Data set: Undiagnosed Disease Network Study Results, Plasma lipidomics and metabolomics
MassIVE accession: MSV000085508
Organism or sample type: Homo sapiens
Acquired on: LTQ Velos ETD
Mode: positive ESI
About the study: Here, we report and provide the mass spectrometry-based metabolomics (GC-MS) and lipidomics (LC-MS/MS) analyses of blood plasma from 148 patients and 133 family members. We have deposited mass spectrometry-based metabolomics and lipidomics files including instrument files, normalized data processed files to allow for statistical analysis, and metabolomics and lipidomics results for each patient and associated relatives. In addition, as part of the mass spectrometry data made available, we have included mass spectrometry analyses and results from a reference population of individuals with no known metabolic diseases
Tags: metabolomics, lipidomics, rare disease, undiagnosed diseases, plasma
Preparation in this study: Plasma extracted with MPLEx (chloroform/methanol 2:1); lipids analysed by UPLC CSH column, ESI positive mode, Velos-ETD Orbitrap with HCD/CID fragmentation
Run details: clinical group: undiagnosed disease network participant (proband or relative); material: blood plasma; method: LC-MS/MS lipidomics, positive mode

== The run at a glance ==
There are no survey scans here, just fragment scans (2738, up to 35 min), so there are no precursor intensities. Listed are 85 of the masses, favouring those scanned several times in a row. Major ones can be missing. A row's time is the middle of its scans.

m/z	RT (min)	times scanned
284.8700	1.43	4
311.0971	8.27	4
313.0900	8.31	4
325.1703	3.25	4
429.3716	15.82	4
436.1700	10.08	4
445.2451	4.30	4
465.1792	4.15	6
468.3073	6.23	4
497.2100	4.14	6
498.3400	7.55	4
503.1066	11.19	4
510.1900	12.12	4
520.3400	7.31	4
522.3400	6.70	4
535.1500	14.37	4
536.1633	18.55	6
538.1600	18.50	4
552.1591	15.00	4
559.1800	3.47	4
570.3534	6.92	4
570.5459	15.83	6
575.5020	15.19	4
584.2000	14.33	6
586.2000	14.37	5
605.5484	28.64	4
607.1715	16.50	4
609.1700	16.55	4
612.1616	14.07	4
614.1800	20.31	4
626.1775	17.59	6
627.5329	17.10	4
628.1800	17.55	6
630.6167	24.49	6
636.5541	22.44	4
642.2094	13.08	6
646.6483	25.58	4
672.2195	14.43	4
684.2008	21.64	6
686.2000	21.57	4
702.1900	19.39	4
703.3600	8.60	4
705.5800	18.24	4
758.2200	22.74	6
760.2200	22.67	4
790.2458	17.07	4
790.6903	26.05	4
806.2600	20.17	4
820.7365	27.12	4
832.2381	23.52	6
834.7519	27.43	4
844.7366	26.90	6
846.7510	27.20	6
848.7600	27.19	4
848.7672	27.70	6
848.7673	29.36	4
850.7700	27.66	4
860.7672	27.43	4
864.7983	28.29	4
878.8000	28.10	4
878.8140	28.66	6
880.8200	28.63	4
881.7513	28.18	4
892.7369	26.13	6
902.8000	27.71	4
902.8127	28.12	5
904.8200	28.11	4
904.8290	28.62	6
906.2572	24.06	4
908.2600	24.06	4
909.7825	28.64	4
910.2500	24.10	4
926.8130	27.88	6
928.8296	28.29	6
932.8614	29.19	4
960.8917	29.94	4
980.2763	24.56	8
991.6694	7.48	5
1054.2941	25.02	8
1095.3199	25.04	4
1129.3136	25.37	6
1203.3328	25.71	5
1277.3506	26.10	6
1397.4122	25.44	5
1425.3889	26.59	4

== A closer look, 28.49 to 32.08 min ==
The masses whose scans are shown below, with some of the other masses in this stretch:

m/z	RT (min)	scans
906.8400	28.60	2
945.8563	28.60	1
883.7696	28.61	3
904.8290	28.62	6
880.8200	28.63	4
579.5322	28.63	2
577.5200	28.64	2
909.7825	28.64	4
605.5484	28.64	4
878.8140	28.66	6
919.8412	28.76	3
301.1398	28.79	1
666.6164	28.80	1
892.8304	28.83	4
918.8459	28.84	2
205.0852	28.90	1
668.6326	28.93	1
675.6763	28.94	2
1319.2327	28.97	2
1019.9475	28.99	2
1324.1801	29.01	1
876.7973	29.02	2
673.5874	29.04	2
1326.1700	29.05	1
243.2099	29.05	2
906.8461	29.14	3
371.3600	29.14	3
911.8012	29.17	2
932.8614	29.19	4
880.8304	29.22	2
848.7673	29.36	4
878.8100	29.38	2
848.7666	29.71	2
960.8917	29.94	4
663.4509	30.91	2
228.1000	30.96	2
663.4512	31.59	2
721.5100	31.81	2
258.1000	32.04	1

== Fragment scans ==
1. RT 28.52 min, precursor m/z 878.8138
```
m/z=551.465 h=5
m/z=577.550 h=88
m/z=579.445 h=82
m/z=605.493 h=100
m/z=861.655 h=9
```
Best ion formula, uncertain: C55H108NO6+. Much of the strong signal is not assigned to this ion.

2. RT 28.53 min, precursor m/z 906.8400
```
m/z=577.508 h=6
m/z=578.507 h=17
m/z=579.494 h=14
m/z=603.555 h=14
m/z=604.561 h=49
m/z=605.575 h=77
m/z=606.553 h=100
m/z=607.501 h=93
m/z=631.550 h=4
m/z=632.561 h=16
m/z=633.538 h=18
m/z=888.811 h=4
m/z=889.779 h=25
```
Best ion formula, uncertain: C57H110NO6+. What was isolated is the M+2 isotope of that ion.

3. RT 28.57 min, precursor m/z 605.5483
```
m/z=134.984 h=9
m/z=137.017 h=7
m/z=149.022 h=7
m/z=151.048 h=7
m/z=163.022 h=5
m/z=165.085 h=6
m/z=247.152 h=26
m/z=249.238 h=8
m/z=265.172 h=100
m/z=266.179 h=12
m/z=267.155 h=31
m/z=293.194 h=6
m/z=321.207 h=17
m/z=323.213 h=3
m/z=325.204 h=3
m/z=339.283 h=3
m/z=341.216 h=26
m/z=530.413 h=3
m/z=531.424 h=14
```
Ion formula C39H73O4+; adduct and structure open. This scan alone may not settle the call. Much of the strong signal is not assigned to this ion.

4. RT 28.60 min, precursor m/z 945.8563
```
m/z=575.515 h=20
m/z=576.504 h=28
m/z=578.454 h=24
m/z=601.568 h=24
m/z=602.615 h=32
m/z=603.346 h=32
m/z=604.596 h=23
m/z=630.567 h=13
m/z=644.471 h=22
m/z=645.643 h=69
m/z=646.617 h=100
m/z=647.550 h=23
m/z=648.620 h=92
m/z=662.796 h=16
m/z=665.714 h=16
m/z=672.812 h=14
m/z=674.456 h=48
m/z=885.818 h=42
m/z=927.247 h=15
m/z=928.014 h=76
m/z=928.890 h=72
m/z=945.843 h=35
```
Ion formula C59H113N2O6+; adduct and structure open. Another ion of the same compound would help confirm this.

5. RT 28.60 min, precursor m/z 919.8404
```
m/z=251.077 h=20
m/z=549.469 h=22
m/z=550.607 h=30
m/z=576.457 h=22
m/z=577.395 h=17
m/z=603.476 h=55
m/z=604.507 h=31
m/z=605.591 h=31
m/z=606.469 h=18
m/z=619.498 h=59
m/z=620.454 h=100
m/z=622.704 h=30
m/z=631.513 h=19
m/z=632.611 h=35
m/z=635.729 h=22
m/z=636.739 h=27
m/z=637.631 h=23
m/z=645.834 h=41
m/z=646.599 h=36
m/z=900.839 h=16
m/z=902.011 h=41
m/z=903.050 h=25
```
Best ion formula, uncertain: C57H111N2O6+. Another ion of the same compound would help confirm this. Much of the strong signal is not assigned to this ion.

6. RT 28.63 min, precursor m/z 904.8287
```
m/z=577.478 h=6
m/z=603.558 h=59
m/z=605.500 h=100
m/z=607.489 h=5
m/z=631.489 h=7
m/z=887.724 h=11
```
Best ion formula, uncertain: C57H110NO6+.
Fragment ions: 603.558 = C39H73NO3+•; 605.500 = C37H67NO5+•

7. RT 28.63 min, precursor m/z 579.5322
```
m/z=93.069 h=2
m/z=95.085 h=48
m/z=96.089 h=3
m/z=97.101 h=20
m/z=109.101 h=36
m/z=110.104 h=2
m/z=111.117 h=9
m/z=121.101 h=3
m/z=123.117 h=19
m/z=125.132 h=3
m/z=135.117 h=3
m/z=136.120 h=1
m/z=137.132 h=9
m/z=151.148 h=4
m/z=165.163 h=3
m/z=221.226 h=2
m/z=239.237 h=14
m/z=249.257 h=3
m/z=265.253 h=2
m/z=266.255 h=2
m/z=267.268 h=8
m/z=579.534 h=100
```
Best ion formula, uncertain: C37H71O4+.
Fragment ions: 93.069 = C7H9+; 95.085 = C7H11+; 97.101 = C7H13+; 109.101 = C8H13+; 111.117 = C8H15+; 121.101 = C9H13+; 123.117 = C9H15+; 125.132 = C9H17+; 135.117 = C10H15+; 137.132 = C10H17+; 151.148 = C11H19+; 165.163 = C12H21+; 221.226 = C16H29+; 239.237 = C16H31O+; 249.257 = C18H33+; 265.253 = C18H33O+; 267.268 = C18H35O+; 579.534 = precursor

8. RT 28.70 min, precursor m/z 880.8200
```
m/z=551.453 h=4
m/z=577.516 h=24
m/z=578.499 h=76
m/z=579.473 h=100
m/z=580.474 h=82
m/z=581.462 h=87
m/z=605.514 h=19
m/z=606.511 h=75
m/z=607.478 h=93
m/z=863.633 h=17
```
Best ion formula, uncertain: C55H108NO6+. What was isolated is the M+2 isotope of that ion.

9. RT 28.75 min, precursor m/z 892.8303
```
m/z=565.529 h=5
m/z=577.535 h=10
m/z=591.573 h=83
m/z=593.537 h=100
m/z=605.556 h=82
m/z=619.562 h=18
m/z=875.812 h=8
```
Best ion formula, uncertain: C56H110NO6+.

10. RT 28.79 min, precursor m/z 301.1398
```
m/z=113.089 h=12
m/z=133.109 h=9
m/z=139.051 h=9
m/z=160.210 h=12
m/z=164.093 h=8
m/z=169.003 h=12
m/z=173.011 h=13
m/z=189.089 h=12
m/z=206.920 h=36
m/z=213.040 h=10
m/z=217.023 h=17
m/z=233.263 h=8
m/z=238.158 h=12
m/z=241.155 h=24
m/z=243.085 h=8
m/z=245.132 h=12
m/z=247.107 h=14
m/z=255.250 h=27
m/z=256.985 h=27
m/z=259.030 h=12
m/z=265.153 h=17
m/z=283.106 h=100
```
Best ion formula, uncertain: C16H22NaO4+. This scan alone may not settle the call.

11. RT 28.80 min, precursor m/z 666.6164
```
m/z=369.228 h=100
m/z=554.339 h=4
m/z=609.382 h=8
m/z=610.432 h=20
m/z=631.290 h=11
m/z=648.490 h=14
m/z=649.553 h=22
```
Best ion formula, uncertain: C45H80NO2+. This scan alone may not settle the call. Much of the strong signal is not assigned to this ion.

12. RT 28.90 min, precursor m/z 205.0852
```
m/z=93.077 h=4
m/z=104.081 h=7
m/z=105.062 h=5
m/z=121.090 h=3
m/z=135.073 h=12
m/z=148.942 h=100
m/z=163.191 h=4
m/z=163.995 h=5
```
Ion formula C12H13O3+; adduct and structure open. This scan alone may not settle the call. Much of the strong signal is not assigned to this ion.

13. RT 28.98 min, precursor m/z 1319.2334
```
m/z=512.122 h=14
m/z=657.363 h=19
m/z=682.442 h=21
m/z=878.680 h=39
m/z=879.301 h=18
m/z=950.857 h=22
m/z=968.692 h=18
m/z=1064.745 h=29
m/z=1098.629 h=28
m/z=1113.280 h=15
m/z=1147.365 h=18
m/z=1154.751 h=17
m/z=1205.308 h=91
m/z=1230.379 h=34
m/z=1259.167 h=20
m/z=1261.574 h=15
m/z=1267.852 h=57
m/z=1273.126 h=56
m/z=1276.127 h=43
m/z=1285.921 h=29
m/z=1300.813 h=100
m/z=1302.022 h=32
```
Ion formula C90H160NO4+; adduct and structure open. Another ion of the same compound would help confirm this. Much of the strong signal is not assigned to this ion.

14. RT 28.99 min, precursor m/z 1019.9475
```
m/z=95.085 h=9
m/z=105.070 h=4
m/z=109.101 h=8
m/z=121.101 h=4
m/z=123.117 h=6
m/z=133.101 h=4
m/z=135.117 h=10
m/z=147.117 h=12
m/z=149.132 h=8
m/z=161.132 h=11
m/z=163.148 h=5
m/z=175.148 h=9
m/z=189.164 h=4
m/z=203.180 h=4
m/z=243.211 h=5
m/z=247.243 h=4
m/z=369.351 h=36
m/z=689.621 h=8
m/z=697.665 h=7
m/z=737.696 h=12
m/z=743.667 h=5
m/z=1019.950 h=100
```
C72H123O2+; most likely C72H122O2 as [M+H]+. No structure assigned. This scan alone may not settle the call.
Fragment ions: 95.085 = C7H11+; 105.070 = C8H9+; 109.101 = C8H13+; 121.101 = C9H13+; 123.117 = C9H15+; 133.101 = C10H13+; 135.117 = C10H15+; 147.117 = C11H15+; 149.132 = C11H17+; 161.132 = C12H17+; 163.148 = C12H19+; 175.148 = C13H19+; 189.164 = C14H21+; 243.211 = C18H27+; 247.243 = C18H31+; 369.351 = C27H45+; 689.621 = C48H81O2+; 697.665 = C51H85+; 737.696 = C54H89+; 743.667 = C52H87O2+; 1019.950 = precursor
Ranked candidates for C72H122O2 [M+H]+: CC(C)CCCC(C)C1CCC2C3CC=C4CC(CCCCCCCCC=CCCCCCCCC(=O)OC5CCC6(C)C(=CCC7C6CCC6(C)C(C(C)CCCC(C)C)CCC76)C5)CCC4(C)C3CCC12C (25%); other (75%)

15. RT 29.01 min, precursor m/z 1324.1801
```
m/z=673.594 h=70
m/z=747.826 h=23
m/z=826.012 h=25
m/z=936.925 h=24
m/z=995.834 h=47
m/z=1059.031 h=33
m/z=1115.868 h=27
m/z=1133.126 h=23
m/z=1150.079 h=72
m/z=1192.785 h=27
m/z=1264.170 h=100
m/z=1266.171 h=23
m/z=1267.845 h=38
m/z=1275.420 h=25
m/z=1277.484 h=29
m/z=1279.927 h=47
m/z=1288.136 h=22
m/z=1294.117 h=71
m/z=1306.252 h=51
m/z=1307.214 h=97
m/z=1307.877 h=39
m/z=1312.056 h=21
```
Best ion formula, uncertain: C90H156NaO4+. Another ion of the same compound would help confirm this.

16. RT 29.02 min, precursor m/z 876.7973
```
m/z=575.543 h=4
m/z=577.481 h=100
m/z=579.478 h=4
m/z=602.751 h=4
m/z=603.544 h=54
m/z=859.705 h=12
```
Best ion formula, uncertain: C55H106NO6+.
Fragment ions: 577.481 = C36H65O5+

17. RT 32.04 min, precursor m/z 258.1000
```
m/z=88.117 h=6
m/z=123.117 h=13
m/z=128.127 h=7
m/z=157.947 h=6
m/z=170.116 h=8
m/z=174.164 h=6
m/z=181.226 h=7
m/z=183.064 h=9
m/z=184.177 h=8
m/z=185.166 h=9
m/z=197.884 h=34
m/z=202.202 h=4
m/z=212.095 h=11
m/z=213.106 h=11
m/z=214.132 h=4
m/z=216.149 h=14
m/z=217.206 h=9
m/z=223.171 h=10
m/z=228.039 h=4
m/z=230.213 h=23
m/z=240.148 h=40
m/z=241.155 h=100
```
Neutral losses: CH2O2 to 212.095. By mass alone: 123.117 C9H15+. No confident formula. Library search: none.

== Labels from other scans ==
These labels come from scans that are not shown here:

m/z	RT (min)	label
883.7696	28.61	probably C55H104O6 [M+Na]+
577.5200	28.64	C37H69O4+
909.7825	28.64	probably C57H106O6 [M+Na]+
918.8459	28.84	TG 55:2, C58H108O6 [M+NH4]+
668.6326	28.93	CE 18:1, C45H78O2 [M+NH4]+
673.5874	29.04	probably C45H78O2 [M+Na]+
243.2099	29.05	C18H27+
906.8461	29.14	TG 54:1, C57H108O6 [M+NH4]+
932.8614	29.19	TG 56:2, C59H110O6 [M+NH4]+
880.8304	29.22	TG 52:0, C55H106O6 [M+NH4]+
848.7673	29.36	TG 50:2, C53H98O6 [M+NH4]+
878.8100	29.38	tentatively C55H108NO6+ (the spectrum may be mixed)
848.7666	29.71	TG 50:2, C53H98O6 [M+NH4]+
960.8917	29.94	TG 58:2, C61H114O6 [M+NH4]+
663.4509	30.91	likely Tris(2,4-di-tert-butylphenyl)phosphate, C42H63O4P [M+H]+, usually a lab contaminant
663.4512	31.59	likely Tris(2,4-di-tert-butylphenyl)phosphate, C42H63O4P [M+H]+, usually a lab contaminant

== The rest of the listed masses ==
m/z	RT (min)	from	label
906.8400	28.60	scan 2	perhaps an isotope peak of C57H110NO6+
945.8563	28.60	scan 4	probably C59H113N2O6+
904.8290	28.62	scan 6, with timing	probably [M+NH4]+ of the molecule that gives 909.7825 (C57H106O6)
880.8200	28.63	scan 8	perhaps an isotope peak of C55H108NO6+
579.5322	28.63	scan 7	tentatively C37H71O4+
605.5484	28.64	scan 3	probably C39H73O4+ (the spectrum may be mixed)
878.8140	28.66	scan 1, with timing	probably [M+NH4]+ of the molecule that gives 883.7696 (C55H104O6)
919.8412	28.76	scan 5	tentatively C57H111N2O6+ (the spectrum may be mixed)
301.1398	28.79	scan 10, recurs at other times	tentatively C16H22NaO4+ (perhaps background, or a peak's tail)
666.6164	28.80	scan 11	tentatively C45H80NO2+ (the spectrum may be mixed)
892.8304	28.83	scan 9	tentatively C56H110NO6+
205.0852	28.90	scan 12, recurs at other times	probably C12H13O3+ (the spectrum may be mixed) (perhaps background, or a peak's tail)
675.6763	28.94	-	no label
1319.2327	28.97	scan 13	probably C90H160NO4+ (the spectrum may be mixed)
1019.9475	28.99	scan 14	probably C72H122O2 [M+H]+
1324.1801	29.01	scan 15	tentatively C90H156NaO4+
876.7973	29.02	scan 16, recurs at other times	tentatively C55H106NO6+ (perhaps background, or a peak's tail)
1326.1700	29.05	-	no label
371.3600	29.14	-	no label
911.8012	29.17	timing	probably [M+Na]+ of the molecule that gives 906.8461 (TG 54:1)
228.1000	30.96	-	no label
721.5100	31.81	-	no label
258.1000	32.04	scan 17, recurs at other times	no label (perhaps background, or a peak's tail)

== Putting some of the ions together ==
- At 28.61 min, 2 masses probably come from one molecule, C55H104O6: 883.7696 [M+Na]+ and 878.8140 [M+NH4]+.
- At 28.64 min, 2 masses probably come from one molecule, C57H106O6: 909.7825 [M+Na]+ and 904.8290 [M+NH4]+.
- At 29.14 min, 2 masses probably come from one molecule, TG 54:1 (C57H108O6): 906.8461 [M+NH4]+ and 911.8012 [M+Na]+.